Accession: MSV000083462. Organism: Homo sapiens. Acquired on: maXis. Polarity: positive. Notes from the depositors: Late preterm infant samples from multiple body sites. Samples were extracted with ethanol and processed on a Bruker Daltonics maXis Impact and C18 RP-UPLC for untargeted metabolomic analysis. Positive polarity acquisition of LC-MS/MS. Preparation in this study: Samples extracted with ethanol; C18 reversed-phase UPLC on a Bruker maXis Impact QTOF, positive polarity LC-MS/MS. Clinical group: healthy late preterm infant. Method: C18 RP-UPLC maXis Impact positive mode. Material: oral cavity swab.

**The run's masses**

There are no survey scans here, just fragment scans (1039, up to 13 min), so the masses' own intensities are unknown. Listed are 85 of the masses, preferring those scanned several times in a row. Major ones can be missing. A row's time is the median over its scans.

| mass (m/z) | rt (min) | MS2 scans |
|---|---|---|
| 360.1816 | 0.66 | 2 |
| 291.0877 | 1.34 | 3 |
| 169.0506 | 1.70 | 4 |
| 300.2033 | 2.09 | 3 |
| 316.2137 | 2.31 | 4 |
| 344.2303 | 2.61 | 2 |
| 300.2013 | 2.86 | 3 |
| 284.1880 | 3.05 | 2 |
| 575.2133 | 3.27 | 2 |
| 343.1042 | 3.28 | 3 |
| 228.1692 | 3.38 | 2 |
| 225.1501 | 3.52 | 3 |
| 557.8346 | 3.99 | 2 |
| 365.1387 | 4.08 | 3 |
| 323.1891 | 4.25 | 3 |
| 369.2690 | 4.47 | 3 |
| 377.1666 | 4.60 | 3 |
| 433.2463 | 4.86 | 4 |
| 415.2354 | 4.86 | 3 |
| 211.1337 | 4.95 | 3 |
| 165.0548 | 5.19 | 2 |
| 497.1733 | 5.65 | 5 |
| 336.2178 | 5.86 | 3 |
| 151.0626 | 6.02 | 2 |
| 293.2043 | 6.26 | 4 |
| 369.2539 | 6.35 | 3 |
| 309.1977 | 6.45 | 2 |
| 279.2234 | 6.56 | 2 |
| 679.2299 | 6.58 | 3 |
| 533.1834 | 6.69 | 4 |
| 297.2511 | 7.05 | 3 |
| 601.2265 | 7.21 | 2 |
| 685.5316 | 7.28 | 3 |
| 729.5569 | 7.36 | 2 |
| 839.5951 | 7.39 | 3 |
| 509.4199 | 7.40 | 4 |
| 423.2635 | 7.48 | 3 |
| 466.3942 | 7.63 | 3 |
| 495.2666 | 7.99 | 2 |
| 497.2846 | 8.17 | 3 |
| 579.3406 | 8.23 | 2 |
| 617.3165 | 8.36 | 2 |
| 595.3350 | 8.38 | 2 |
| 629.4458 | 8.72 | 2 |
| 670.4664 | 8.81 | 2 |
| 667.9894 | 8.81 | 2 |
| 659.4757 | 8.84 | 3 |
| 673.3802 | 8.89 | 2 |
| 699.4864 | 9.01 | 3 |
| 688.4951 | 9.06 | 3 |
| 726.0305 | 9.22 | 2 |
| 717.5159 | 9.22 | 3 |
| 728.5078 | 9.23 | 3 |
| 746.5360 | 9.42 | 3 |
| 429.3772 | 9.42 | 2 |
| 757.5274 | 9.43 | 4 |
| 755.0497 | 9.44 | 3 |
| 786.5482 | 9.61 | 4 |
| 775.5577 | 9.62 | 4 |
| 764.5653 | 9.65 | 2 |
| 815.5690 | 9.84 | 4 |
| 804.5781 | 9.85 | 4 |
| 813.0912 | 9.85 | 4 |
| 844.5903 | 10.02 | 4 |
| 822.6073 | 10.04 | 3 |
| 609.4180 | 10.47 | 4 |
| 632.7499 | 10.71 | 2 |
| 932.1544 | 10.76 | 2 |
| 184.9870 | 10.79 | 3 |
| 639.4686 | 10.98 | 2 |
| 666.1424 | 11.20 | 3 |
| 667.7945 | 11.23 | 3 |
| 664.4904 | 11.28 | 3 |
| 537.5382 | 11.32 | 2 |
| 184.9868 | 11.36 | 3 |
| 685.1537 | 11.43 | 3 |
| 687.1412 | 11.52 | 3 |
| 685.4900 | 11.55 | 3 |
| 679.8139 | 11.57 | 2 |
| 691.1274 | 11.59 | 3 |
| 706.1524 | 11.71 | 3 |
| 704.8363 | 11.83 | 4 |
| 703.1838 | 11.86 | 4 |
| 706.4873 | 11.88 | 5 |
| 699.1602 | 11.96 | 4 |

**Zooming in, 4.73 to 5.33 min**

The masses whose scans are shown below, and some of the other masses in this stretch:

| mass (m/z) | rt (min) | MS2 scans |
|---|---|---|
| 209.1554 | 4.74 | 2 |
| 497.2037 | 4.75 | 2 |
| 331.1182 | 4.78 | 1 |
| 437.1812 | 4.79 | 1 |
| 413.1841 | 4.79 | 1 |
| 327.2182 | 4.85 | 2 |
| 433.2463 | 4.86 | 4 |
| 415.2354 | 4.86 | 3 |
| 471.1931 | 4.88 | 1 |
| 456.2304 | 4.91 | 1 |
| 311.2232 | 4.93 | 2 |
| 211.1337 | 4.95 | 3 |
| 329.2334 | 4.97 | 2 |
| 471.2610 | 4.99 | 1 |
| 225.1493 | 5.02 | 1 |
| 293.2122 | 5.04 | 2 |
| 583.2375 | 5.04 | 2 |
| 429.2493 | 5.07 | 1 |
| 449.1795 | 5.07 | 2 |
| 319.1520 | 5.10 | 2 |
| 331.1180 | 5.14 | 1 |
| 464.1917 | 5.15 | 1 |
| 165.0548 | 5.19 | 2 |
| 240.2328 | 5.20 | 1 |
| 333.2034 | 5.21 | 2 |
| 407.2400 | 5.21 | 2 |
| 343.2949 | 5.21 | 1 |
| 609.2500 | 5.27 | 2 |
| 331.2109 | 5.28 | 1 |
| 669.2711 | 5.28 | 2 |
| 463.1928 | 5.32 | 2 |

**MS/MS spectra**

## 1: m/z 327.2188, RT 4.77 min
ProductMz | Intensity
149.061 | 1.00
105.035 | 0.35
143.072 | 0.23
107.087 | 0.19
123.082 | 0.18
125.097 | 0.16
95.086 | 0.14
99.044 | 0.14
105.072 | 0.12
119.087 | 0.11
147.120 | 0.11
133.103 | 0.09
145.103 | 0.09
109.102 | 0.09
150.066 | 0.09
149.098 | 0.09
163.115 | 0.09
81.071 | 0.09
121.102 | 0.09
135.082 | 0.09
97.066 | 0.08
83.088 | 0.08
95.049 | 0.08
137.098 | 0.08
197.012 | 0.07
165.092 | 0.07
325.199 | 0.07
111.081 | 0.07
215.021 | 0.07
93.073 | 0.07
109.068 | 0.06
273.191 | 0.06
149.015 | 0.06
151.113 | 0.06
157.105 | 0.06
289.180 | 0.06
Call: Likely formula C18H30O5 ([M+H]+, ion C18H31O5+). (p = 0.75).
Peaks: 165.092: C10H13O2+ (C8H18O3 lost); 151.113: C10H15O+ (C8H16O4 lost); 149.098: C10H13O+ (C8H18O4 lost); 149.061: C9H9O2+; 145.103: C11H13+; 143.072: C7H11O3+ (C11H20O2 lost); 137.098: C9H13O+ (C9H18O4 lost); 135.082: C9H11O+ (C9H20O4 lost); 133.103: C10H13+ (C8H18O5 lost); 125.097: C8H13O+; 123.082: C8H11O+; 121.102: C9H13+; 119.087: C9H11+; 111.081: C7H11O+; 109.102: C8H13+; 107.087: C8H11+; 105.072: C8H9+; 105.035: C7H5O+; 99.044: C5H7O2+; 97.066: C6H9O+; 95.086: C7H11+; 95.049: C6H7O+; 83.088: C6H11+; 81.071: C6H9+

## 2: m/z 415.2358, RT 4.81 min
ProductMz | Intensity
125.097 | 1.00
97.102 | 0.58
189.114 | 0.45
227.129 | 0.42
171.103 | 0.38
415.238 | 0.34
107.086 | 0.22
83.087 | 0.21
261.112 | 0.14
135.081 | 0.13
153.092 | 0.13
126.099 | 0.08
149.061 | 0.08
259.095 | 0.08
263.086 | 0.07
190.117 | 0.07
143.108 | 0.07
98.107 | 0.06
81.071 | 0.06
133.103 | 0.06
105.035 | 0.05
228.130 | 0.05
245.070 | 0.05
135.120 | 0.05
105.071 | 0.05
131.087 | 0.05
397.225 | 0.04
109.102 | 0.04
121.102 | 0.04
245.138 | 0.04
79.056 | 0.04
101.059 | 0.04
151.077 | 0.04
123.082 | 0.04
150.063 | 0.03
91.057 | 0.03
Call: Tentative composition C21H35O8+. (p = 0.67).
Peaks: 415.238: C21H35O8+ (precursor); 397.225: C21H33O7+ (H2O lost); 245.138: C12H21O5+ (C9H14O3 lost); 227.129: C12H19O4+ (C9H16O4 lost); 189.114: C9H17O4+; 171.103: C9H15O3+; 153.092: C9H13O2+; 149.061: C9H9O2+; 143.108: C8H15O2+; 135.081: C9H11O+; 133.103: C10H13+; 131.087: C10H11+; 125.097: C8H13O+; 121.102: C9H13+; 109.102: C8H13+; 107.086: C8H11+; 105.071: C8H9+; 105.035: C7H5O+; 101.059: C5H9O2+; 97.102: C7H13+; 83.087: C6H11+; 81.071: C6H9+; 79.056: C6H7+

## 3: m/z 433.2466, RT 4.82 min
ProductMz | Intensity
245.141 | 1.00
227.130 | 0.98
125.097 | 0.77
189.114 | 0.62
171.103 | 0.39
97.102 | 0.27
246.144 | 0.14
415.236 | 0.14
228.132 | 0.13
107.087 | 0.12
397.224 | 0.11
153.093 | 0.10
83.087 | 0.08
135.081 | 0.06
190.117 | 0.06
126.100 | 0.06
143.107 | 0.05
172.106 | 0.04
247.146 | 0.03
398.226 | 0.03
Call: Reads as magnesium adduct ion (MgC18H39N3O5S+). (p = 0.54)

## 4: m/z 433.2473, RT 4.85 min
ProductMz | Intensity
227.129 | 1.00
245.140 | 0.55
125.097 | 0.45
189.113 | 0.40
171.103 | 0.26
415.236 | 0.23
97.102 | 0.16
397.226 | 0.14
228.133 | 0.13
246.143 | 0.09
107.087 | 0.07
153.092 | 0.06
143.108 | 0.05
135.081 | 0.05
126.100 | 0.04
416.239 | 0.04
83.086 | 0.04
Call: Reads as magnesium adduct ion (MgC18H39N3O5S+). (p = 0.54)

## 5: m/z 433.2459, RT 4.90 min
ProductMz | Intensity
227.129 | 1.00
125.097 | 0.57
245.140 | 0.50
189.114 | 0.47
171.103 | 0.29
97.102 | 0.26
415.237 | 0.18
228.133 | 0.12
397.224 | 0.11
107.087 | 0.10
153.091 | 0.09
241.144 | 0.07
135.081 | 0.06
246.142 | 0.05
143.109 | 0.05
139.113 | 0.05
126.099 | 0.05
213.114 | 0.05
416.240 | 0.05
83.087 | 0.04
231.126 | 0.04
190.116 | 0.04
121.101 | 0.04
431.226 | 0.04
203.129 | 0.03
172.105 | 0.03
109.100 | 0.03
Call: Reads as magnesium adduct ion (MgC18H39N3O5S+). (p = 0.54)

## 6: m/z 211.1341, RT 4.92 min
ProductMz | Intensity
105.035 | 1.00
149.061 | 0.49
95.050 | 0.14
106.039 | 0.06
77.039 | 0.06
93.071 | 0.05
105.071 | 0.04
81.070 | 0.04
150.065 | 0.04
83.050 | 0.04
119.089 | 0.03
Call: Likely formula C12H18O3 ([M+H]+, ion C12H19O3+). (p = 0.85).
Peaks: 149.061: C9H9O2+; 105.071: C8H9+ (C4H10O3 lost); 105.035: C7H5O+; 95.050: C6H7O+ (C6H12O2 lost); 93.071: C7H9+ (C5H10O3 lost); 77.039: C6H5+ (C6H14O3 lost)

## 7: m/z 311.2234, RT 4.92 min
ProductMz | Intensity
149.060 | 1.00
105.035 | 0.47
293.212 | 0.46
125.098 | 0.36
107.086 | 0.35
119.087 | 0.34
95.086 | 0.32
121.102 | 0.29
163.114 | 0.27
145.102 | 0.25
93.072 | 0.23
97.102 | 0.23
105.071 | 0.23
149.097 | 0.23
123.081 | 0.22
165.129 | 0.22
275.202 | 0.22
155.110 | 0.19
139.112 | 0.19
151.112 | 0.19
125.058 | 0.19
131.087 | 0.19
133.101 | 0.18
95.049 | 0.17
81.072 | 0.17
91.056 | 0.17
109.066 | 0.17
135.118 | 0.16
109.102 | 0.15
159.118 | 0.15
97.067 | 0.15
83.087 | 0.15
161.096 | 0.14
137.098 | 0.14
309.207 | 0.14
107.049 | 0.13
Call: Tentative composition C18H31O4+. (p = 0.87).
Peaks: 293.212: C18H29O3+ (H2O lost); 275.202: C18H27O2+ (2 H2O lost); 165.129: C11H17O+ (C7H14O3 lost); 163.114: C11H15O+ (C7H16O3 lost); 161.096: C11H13O+; 159.118: C12H15+; 151.112: C10H15O+ (C8H16O3 lost); 149.097: C10H13O+ (C8H18O3 lost); 149.060: C9H9O2+; 145.102: C11H13+; 139.112: C9H15O+ (C9H16O3 lost); 137.098: C9H13O+ (C9H18O3 lost); 135.118: C10H15+ (C8H16O4 lost); 133.101: C10H13+ (C8H18O4 lost); 131.087: C10H11+; 125.098: C8H13O+ (C10H18O3 lost); 123.081: C8H11O+ (C10H20O3 lost); 121.102: C9H13+ (C9H18O4 lost); 119.087: C9H11+ (C9H20O4 lost); 109.102: C8H13+; 109.066: C7H9O+; 107.086: C8H11+; 107.049: C7H7O+; 105.071: C8H9+; 105.035: C7H5O+; 97.102: C7H13+; 97.067: C6H9O+; 95.086: C7H11+; 95.049: C6H7O+; 93.072: C7H9+; 91.056: C7H7+; 83.087: C6H11+; 81.072: C6H9+

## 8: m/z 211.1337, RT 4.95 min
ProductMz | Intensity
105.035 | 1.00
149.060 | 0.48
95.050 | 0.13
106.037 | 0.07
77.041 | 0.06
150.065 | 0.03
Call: Likely formula C12H18O3 ([M+H]+, ion C12H19O3+). (p = 0.85).
Peaks: 149.060: C9H9O2+; 105.035: C7H5O+; 95.050: C6H7O+ (C6H12O2 lost); 77.041: C6H5+ (C6H14O3 lost)

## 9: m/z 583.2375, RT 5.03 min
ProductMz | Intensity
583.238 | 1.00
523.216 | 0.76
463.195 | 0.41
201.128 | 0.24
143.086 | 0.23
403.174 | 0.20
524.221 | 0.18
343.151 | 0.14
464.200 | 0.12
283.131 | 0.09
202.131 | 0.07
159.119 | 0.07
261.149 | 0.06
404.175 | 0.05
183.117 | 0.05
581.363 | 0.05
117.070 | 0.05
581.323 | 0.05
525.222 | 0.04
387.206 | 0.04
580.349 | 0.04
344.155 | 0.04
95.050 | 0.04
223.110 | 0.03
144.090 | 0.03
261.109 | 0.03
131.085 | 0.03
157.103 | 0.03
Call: Tentative composition C26H40NaO13+. (p = 0.58).
Peaks: 583.238: C26H40NaO13+ (precursor); 523.216: C24H36NaO11+ (C2H4O2 lost); 403.174: C20H28NaO7+ (C6H12O6 lost); 387.206: C19H31O8+ (C7H9NaO5 lost); 343.151: C18H24NaO5+; 283.131: C16H20NaO3+; 261.109: C13H18NaO4+; 223.110: C14H16NaO+; 159.119: C12H15+; 143.086: C11H11+; 117.070: C9H9+; 95.050: C6H7O+

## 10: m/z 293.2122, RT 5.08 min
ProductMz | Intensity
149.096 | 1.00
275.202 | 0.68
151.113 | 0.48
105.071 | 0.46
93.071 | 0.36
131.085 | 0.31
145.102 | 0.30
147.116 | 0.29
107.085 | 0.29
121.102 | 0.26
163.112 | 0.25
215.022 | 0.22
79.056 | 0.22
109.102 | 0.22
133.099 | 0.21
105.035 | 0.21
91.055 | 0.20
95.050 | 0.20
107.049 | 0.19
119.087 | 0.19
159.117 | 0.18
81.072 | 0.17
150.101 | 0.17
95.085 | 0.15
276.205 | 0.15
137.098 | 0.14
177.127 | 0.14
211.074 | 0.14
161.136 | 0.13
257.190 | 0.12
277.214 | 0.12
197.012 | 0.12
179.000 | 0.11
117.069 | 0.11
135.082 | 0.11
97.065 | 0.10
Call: A weak lead: FA 18:4;O, C18H28O3, [M+H]+. (p = 0.58).
Peaks: 275.202: C18H27O2+ (H2O lost); 257.190: C18H25O+ (2 H2O lost); 177.127: C12H17O+ (C6H12O2 lost); 163.112: C11H15O+ (C7H14O2 lost); 159.117: C12H15+ (C6H14O3 lost); 151.113: C10H15O+ (C8H14O2 lost); 149.096: C10H13O+ (C8H16O2 lost); 147.116: C11H15+ (C7H14O3 lost); 145.102: C11H13+ (C7H16O3 lost); 137.098: C9H13O+ (C9H16O2 lost); 135.082: C9H11O+ (C9H18O2 lost); 131.085: C10H11+ (C8H18O3 lost); 121.102: C9H13+ (C9H16O3 lost); 119.087: C9H11+ (C9H18O3 lost); 109.102: C8H13+ (C10H16O3 lost); 107.085: C8H11+ (C10H18O3 lost); 107.049: C7H7O+ (C11H22O2 lost); 105.071: C8H9+ (C10H20O3 lost); 105.035: C7H5O+ (C11H24O2 lost); 97.065: C6H9O+ (C12H20O2 lost); 95.085: C7H11+ (C11H18O3 lost); 95.050: C6H7O+ (C12H22O2 lost); 93.071: C7H9+; 91.055: C7H7+; 81.072: C6H9+; 79.056: C6H7+

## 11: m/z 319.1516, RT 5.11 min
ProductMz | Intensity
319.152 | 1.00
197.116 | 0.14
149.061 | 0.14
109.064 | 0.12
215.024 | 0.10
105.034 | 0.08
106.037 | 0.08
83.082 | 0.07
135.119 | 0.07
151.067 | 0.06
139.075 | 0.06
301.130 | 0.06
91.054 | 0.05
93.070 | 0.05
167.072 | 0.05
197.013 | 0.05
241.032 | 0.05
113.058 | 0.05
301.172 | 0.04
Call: Likely formula C16H24O5 ([M+Na]+, ion C16H24NaO5+). (p = 0.88). Class: Benzene and substituted derivatives. This scan alone may not settle the call.
Structure candidates for C16H24O5 [M+Na]+, most likely first: 2-[2-(2-propoxyethoxy)ethoxy]ethyl benzoate, CCCOCCOCCOCCOC(=O)c1ccccc1 (in silico) (0.11); 2-[2-(2-propan-2-yloxyethoxy)ethoxy]ethyl benzoate, CC(C)OCCOCCOCCOC(=O)c1ccccc1 (0.10); not listed (0.79)
Peaks: 319.152: C16H24NaO5+ (precursor); 167.072: C9H11O3+ (C7H13NaO2 lost); 149.061: C9H9O2+ (C7H15NaO3 lost); 135.119: C10H15+ (C6H9NaO5 lost); 113.058: C4H10NaO2+; 105.034: C7H5O+; 93.070: C7H9+

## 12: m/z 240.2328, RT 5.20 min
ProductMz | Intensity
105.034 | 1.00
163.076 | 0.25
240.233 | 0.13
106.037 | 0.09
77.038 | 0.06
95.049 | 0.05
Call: Ion formula C15H30NO+; adduct and structure open. This scan alone may not settle the call.

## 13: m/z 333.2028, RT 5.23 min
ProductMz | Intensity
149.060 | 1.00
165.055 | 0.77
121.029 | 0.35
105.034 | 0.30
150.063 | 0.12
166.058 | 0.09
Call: Tentative composition C20H29O4+. This scan alone may not settle the call. (p = 0.71).
Peaks: 165.055: C9H9O3+ (C11H20O lost); 149.060: C9H9O2+ (C11H20O2 lost); 121.029: C7H5O2+; 105.034: C7H5O+

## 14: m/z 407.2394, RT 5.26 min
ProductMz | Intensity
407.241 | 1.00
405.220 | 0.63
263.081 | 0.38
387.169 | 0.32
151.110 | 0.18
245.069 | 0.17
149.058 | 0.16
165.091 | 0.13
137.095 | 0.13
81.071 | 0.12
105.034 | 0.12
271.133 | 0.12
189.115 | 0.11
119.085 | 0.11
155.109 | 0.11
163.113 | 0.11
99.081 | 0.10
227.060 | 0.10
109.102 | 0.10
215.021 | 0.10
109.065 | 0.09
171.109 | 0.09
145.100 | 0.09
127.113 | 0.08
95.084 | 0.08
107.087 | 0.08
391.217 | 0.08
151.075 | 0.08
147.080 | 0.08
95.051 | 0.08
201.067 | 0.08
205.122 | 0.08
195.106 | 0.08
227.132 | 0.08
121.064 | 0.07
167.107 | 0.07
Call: Small ions: 107.087 C8H11+, 95.051 C6H7O+, 81.071 C6H9+. No confident formula. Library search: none.

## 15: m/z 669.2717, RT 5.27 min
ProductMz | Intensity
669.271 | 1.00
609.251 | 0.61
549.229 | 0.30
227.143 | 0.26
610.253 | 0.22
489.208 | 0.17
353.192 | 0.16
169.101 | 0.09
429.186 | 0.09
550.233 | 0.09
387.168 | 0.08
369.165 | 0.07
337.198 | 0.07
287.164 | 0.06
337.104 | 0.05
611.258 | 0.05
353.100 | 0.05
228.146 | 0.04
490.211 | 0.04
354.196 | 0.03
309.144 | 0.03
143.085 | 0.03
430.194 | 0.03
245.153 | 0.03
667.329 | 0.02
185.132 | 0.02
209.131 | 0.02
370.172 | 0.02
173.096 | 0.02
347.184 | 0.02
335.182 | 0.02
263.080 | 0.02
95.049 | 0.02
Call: Likely formula C30H46O15 ([M+Na]+, ion C30H46NaO15+). This scan alone may not settle the call. (p = 0.70).
Peaks: 669.271: C30H46NaO15+ (precursor); 609.251: C28H42NaO13+ (C2H4O2 lost); 549.229: C26H38NaO11+ (C4H8O4 lost); 489.208: C24H34NaO9+ (C6H12O6 lost); 429.186: C22H30NaO7+; 369.165: C20H26NaO5+; 309.144: C18H22NaO3+

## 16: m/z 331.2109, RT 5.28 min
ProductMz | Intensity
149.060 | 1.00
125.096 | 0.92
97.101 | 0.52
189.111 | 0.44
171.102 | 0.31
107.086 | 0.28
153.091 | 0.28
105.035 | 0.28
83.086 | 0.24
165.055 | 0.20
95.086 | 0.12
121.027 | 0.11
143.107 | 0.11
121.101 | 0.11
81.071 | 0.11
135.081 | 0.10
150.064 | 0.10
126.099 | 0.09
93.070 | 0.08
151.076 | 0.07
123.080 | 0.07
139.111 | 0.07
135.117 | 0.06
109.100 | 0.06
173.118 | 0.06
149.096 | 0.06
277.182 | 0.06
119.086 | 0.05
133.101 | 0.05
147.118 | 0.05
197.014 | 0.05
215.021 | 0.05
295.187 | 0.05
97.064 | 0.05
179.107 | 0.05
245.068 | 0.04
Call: Tentative composition C13H27N6O4+. This spectrum alone may not be enough to confirm it. (p = 0.55).
Peaks: 295.187: C13H23N6O2+ (2 H2O lost); 277.182: C13H21N6O+ (3 H2O lost); 173.118: C9H17O3+ (C4H10N6O lost); 151.076: C9H11O2+ (C4H16N6O2 lost); 135.081: C9H11O+ (C4H16N6O3 lost); 125.096: C8H13O+; 121.101: C9H13+; 119.086: C9H11+; 109.100: C8H13+; 107.086: C8H11+; 105.035: C7H5O+; 97.101: C7H13+; 95.086: C7H11+; 93.070: C7H9+; 83.086: C6H11+; 81.071: C6H9+

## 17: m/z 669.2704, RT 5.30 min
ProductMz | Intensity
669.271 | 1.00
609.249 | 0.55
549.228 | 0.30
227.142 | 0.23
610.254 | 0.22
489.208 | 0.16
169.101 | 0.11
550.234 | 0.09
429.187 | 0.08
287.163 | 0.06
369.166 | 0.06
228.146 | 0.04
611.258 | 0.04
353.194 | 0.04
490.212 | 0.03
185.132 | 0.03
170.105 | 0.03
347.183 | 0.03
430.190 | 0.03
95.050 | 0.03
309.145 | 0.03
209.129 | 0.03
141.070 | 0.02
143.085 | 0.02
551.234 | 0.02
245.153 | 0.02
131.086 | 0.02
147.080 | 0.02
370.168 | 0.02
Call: Tentative composition C30H46NaO15+. This scan alone may not settle the call. (p = 0.71).
Peaks: 609.249: C28H42NaO13+ (C2H4O2 lost); 549.228: C26H38NaO11+ (C4H8O4 lost); 489.208: C24H34NaO9+ (C6H12O6 lost); 429.187: C22H30NaO7+; 369.166: C20H26NaO5+; 309.145: C18H22NaO3+; 95.050: C6H7O+

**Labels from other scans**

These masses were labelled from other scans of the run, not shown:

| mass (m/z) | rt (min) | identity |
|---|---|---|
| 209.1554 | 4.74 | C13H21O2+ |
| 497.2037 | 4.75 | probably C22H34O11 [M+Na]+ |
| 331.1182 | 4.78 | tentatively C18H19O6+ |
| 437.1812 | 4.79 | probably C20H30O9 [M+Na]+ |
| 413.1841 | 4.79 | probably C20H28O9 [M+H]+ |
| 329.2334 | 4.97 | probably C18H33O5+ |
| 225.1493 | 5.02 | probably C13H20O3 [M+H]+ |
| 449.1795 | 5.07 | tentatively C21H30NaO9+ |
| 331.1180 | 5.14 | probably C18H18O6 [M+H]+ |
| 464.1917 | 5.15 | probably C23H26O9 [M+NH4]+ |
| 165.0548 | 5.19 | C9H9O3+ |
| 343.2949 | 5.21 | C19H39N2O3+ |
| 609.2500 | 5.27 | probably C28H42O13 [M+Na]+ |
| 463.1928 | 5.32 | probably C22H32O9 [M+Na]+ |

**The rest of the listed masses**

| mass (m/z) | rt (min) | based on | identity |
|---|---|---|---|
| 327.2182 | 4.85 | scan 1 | probably C18H30O5 [M+H]+ |
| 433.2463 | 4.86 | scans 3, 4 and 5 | probably a magnesium adduct ion |
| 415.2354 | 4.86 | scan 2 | tentatively C21H35O8+ |
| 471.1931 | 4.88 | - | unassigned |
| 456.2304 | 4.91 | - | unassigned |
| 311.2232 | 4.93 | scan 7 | tentatively C18H31O4+ |
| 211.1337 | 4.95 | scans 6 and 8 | probably C12H18O3 [M+H]+ |
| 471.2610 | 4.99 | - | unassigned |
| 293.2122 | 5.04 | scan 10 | tentatively FA 18:4;O, C18H28O3 [M+H]+ |
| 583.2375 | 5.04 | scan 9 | tentatively C26H40NaO13+ |
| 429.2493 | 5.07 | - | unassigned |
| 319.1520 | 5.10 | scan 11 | probably C16H24O5 [M+Na]+ |
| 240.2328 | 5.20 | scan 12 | probably C15H30NO+ |
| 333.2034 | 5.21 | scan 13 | tentatively C20H29O4+ |
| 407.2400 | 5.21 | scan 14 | unassigned |
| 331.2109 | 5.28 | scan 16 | tentatively C13H27N6O4+ |
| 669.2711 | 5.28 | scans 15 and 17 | probably C30H46O15 [M+Na]+ |